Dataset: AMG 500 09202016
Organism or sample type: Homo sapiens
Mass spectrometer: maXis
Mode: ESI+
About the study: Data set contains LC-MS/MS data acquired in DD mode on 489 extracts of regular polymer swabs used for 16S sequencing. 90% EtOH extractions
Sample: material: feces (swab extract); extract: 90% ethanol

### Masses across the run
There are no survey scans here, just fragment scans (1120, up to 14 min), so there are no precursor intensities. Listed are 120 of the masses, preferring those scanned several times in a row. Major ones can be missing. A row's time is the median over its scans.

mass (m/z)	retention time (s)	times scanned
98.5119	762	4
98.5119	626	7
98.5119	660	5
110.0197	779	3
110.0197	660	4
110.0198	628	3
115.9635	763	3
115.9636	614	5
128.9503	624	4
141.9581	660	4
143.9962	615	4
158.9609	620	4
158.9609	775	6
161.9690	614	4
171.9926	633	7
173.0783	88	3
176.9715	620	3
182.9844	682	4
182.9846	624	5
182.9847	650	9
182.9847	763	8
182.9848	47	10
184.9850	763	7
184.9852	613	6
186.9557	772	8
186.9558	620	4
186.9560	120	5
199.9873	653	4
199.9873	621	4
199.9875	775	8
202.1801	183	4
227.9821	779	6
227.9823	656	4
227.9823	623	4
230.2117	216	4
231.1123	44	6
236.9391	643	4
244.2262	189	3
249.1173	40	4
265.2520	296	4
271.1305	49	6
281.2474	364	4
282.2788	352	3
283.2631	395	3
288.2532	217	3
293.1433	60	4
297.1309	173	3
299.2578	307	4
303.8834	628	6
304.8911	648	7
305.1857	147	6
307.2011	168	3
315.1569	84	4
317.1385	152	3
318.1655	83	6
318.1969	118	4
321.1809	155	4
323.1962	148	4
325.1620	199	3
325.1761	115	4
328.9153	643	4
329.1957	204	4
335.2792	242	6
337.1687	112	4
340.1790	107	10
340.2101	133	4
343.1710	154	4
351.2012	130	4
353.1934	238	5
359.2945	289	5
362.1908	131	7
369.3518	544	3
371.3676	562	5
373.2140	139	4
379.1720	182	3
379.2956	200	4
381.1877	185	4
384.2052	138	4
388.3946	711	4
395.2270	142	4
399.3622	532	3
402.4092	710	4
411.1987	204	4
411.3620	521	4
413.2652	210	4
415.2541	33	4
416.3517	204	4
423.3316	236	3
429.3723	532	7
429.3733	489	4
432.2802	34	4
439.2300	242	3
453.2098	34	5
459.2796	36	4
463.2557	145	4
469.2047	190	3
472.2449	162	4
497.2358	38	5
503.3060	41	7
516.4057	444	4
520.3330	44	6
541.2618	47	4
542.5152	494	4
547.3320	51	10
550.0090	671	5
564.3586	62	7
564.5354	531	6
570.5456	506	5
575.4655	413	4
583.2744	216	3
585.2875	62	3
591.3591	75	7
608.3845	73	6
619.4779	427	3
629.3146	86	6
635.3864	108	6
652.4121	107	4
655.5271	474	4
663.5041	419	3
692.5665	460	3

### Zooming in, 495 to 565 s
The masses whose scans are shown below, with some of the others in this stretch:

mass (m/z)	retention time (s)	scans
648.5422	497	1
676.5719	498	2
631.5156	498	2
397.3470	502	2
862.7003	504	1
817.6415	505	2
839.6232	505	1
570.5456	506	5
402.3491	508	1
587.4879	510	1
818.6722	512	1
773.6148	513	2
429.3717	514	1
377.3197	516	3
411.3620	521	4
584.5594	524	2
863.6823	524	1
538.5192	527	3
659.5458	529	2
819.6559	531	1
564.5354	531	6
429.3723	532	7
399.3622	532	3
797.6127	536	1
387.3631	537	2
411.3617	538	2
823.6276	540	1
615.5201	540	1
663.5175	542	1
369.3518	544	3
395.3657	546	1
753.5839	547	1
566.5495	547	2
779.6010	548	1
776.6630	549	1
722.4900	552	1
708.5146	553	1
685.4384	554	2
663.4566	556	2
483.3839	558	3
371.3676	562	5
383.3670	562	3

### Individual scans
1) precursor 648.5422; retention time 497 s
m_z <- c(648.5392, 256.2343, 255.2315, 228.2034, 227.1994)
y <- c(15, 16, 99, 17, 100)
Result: Formula candidates: C36H74NO8+, score 0.28; C42H70N3O2+, score 0.11. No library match.

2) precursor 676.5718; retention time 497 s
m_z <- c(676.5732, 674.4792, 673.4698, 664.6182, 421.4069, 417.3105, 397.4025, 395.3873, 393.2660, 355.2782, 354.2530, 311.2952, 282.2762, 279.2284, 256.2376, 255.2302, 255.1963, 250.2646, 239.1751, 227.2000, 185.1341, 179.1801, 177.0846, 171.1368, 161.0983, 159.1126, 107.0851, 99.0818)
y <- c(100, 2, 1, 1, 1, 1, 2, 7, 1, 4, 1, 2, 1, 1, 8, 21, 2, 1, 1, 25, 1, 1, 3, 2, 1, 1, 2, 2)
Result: Tentative composition C38H78NO8+. This scan alone may not settle the call. (p = 0.72).
Annotated peaks: 107.0851 C8H11+ | 171.1368 C10H19O2+ | 227.2000 C14H27O2+ | 255.2302 C16H31O2+ | 311.2952 C20H39O2+ | 395.3873 C26H51O2+ | 397.4025 C26H53O2+ | 676.5732 C38H78NO8+ (precursor)

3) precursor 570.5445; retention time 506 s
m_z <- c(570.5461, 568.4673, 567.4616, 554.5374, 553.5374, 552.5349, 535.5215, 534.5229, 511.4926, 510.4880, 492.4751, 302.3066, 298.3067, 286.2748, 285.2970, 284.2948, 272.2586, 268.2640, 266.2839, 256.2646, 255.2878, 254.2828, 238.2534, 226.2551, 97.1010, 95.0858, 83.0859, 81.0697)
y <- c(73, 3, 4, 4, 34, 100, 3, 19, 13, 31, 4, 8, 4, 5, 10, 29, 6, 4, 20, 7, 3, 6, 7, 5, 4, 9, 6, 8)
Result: A weak lead: Cer 35:0;O3, C35H71NO4, [M+H]+. (p = 0.51).
Annotated peaks: 81.0697 C6H9+ | 83.0859 C6H11+ | 95.0858 C7H11+ | 238.2534 C16H32N+ | 254.2828 C17H36N+ | 266.2839 C18H36N+ | 272.2586 C16H34NO2+ | 284.2948 C18H38NO+ | 510.4880 C32H64NO3+ | 534.5229 C35H68NO2+ | 552.5349 C35H70NO3+ | 570.5461 C35H72NO4+ (precursor)

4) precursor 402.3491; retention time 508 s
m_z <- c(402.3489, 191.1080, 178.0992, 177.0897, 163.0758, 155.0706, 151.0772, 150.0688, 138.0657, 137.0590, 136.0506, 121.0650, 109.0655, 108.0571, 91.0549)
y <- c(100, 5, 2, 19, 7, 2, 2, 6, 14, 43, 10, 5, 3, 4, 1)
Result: By mass alone: 138.0657 C6H8N3O+, 121.0650 C8H9O+. Formula: undetermined. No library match.

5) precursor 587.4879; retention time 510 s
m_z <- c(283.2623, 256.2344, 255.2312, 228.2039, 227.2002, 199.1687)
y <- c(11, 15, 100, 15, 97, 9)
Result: Tentative composition C34H67O7+. (p = 0.90).
Annotated peaks: 199.1687 C12H23O2+ | 227.2002 C14H27O2+ | 255.2312 C16H31O2+ | 283.2623 C18H35O2+

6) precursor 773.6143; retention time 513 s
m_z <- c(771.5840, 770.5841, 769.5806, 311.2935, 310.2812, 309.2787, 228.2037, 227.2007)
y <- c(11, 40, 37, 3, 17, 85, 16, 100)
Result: Tentative composition C44H85O10+. (p = 0.66).
Structure candidates for C44H84O10 [M+H]+, most likely first: CCCCCCCCC=CCCCCCCCC(=O)OCCOCCOCCOCCOCCOCCOCCOC(=O)CCCCCCCCCCC (in silico) (0.22) | something else (0.78)
Annotated peaks: 227.2007 C14H27O2+ | 309.2787 C20H37O2+

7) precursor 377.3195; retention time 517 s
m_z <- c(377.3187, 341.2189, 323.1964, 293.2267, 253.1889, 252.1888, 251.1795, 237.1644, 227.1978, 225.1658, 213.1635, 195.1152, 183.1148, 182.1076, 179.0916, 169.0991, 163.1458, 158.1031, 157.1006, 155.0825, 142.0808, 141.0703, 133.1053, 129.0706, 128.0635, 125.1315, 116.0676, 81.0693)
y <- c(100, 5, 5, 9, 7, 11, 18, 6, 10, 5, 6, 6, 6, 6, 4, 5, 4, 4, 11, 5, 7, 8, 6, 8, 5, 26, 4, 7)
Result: By mass alone: 157.1006 C12H13+, 141.0703 C11H9+, 125.1315 C9H17+, 81.0693 C6H9+. Formula: undetermined. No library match.

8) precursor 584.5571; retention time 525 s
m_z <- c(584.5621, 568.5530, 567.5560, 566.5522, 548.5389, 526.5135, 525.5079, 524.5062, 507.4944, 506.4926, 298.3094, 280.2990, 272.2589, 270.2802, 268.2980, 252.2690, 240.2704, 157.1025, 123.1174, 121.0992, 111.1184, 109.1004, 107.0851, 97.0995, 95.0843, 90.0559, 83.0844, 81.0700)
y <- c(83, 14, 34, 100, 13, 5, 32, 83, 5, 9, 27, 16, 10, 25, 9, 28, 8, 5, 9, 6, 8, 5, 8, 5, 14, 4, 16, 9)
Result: The ion is C36H74NO4+.

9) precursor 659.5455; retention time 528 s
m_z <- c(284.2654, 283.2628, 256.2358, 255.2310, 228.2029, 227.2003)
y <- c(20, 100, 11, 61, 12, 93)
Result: Tentative composition C38H75O8+. This ion alone may not settle the call. (p = 0.64).
Annotated peaks: 227.2003 C14H27O2+ | 255.2310 C16H31O2+ | 283.2628 C18H35O2+

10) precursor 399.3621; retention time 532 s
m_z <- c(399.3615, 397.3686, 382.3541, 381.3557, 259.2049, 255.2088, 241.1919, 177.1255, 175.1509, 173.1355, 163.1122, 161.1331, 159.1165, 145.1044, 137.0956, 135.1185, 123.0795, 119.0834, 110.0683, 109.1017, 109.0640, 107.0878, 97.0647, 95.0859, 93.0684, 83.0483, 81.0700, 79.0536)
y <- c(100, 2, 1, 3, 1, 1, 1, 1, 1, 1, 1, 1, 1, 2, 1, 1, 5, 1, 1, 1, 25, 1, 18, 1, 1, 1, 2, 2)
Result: Tentatively campest-4-en-3-one, CC(C)C(C)CCC(C)C1CCC2C3CCC4=CC(=O)CCC4(C)C3CCC12C (C28H46O, [M+H]+). (p = 0.68).
Structure candidates for C28H46O [M+H]+, most likely first: campest-4-en-3-one, CC(C)C(C)CCC(C)C1CCC2C3CCC4=CC(=O)CCC4(C)C3CCC12C (0.68) | CCC(C)CCCC(C)C1CCC2C3CCC4=CC(=O)CCC4(C)C3CCC12C (0.03) | something else (0.29)
Annotated peaks: 79.0536 C6H7+ | 81.0700 C6H9+ | 95.0859 C7H11+ | 97.0647 C6H9O+ | 109.0640 C7H9O+ | 109.1017 C8H13+ | 123.0795 C8H11O+ | 159.1165 C12H15+ | 255.2088 C19H27+ | 399.3615 C28H47O+ (precursor)

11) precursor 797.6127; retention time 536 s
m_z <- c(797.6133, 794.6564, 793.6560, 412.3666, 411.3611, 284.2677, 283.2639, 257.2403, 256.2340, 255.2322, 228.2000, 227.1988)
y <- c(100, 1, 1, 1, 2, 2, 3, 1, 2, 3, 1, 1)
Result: Tentative composition C44H86NaO10+. This ion alone may not settle the call.

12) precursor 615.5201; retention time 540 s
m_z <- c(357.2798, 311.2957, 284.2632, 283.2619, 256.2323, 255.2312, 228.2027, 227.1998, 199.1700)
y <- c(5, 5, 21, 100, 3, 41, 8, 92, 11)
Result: Tentative composition C36H71O7+. (p = 0.60).
Structure candidates for C36H70O7 [M+H]+, most likely first: CCCCCCCCCCCCCCCC(=O)OCCOCCOCCOCCOC(=O)CCCCCCCCCCC (0.43) | something else (0.57)
Annotated peaks: 227.1998 C14H27O2+ | 255.2312 C16H31O2+ | 283.2619 C18H35O2+

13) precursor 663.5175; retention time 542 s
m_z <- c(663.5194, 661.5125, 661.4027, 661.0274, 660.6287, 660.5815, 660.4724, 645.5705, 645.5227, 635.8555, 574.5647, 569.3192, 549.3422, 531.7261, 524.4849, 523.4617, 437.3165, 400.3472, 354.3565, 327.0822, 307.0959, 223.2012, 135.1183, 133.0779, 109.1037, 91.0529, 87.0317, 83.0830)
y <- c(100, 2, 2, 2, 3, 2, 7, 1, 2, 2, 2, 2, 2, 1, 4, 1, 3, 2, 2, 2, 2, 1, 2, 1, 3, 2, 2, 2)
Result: Formula: undetermined. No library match.

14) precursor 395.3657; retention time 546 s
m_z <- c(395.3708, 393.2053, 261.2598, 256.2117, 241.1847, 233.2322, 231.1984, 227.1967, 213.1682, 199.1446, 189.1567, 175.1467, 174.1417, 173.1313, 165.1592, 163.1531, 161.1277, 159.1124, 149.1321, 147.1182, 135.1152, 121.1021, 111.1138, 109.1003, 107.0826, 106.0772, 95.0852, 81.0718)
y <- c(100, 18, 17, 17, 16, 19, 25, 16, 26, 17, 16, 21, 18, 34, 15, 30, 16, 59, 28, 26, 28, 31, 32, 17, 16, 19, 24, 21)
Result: By mass alone: 173.1313 C13H17+, 159.1124 C7H15N2O2+, 149.1321 C11H17+, 109.1003 C8H13+, 95.0852 C7H11+. Formula: undetermined. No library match.

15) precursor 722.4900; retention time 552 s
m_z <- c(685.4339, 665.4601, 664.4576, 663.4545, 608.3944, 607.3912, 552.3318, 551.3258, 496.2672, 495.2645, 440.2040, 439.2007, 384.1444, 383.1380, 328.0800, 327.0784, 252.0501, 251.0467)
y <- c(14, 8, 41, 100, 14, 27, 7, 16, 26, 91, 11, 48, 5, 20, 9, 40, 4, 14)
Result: Tentative composition C44H69NO5P+. (p = 0.58).
Annotated peaks: 251.0467 C12H12O4P+ | 383.1380 C22H24O4P+ | 439.2007 C26H32O4P+ | 495.2645 C30H40O4P+ | 551.3258 C34H48O4P+ | 607.3912 C38H56O4P+ | 663.4545 C42H64O4P+

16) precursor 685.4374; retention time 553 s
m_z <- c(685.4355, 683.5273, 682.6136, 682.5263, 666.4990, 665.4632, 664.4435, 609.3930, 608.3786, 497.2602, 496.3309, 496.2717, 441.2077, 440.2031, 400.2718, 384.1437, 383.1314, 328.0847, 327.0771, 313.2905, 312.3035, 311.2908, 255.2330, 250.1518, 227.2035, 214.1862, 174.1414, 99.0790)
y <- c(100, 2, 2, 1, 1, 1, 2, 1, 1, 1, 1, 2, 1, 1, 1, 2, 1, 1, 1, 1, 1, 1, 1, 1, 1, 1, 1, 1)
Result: Tentative composition C42H63NaO4P+. This ion alone may not settle the call.

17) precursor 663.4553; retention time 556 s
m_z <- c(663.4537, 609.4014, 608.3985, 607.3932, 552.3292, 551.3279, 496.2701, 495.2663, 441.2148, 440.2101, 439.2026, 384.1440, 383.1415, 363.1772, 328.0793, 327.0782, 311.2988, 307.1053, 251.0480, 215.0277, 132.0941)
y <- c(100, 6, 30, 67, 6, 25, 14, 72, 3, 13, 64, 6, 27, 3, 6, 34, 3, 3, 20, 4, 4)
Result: [M+H]+ of Tris(2,4-di-tert-butylphenyl)phosphate (C42H63O4P); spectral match. CC(C)(C)c1ccc(OP(=O)(Oc2ccc(C(C)(C)C)cc2C(C)(C)C)Oc2ccc(C(C)(C)C)cc2C(C)(C)C)c(C(C)(C)C)c1. Belongs to Organic acids and derivatives / Organic phosphoric acids and derivatives.
Annotated peaks: 383.1415 C22H24O4P+ | 439.2026 C26H32O4P+ | 440.2101 C26H33O4P+• | 495.2663 C30H40O4P+ | 551.3279 C34H48O4P+ | 663.4537 C42H64O4P+ (precursor)

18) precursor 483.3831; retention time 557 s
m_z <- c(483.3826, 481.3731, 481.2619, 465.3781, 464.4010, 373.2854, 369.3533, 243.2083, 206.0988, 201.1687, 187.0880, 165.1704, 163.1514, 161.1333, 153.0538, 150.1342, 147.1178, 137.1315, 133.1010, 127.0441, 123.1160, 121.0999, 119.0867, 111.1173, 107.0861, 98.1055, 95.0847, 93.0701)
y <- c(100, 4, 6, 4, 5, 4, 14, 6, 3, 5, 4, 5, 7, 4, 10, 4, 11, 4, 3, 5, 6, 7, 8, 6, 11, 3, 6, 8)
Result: Tentative composition C32H51O3+.

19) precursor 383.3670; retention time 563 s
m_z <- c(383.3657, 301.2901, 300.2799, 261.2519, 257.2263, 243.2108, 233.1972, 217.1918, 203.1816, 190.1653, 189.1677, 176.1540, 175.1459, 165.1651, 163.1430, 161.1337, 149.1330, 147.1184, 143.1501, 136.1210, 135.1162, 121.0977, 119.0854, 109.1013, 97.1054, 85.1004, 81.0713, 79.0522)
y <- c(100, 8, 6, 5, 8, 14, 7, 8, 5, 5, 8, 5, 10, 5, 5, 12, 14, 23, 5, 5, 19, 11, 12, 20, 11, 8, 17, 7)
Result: The ion is C28H47+. This scan alone may not settle the call.

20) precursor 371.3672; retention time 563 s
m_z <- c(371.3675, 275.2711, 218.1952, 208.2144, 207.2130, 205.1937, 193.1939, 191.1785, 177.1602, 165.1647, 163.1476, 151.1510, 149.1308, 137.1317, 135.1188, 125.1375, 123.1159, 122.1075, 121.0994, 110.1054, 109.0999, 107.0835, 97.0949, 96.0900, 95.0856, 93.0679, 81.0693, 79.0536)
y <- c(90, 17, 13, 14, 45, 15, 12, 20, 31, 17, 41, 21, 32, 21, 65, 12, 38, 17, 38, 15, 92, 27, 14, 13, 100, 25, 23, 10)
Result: The ion is C27H47+. This scan alone may not settle the call.

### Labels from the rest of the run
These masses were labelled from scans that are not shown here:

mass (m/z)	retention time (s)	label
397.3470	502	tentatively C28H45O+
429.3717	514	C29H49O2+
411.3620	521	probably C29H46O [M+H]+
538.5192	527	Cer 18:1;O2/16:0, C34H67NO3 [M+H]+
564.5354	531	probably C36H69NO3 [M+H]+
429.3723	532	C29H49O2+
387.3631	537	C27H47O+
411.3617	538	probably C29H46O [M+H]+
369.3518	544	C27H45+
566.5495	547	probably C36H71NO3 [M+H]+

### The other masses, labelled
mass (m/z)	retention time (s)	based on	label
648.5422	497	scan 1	unknown
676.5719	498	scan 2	tentatively C38H78NO8+
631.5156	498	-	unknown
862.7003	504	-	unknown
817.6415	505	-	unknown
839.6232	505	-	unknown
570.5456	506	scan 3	tentatively Cer 35:0;O3, C35H71NO4 [M+H]+
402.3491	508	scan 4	unknown
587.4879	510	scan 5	tentatively C34H67O7+
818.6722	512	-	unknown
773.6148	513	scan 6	tentatively C44H85O10+
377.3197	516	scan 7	unknown
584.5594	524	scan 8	probably C36H74NO4+
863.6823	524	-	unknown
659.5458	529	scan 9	tentatively C38H75O8+
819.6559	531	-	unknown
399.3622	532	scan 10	tentatively campest-4-en-3-one, C28H46O [M+H]+
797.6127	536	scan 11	tentatively C44H86NaO10+
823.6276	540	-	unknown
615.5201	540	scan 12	tentatively C36H71O7+
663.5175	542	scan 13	unknown
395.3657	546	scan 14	unknown
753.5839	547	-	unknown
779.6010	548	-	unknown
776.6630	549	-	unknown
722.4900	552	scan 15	tentatively C44H69NO5P+
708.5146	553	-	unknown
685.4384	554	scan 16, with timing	probably [M+Na]+ of the molecule that gives 663.4566 (putatively Tris(2,4-di-tert-butylphenyl)phosphate), usually a lab contaminant
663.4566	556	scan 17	putatively Tris(2,4-di-tert-butylphenyl)phosphate, C42H63O4P [M+H]+, usually a lab contaminant
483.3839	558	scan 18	tentatively C32H51O3+
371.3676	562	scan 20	probably C27H47+
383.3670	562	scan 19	probably C28H47+

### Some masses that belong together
- At 556 s, 2 masses probably come from one molecule, putatively Tris(2,4-di-tert-butylphenyl)phosphate (C42H63O4P), usually a lab contaminant: 663.4566 [M+H]+ and 685.4384 [M+Na]+.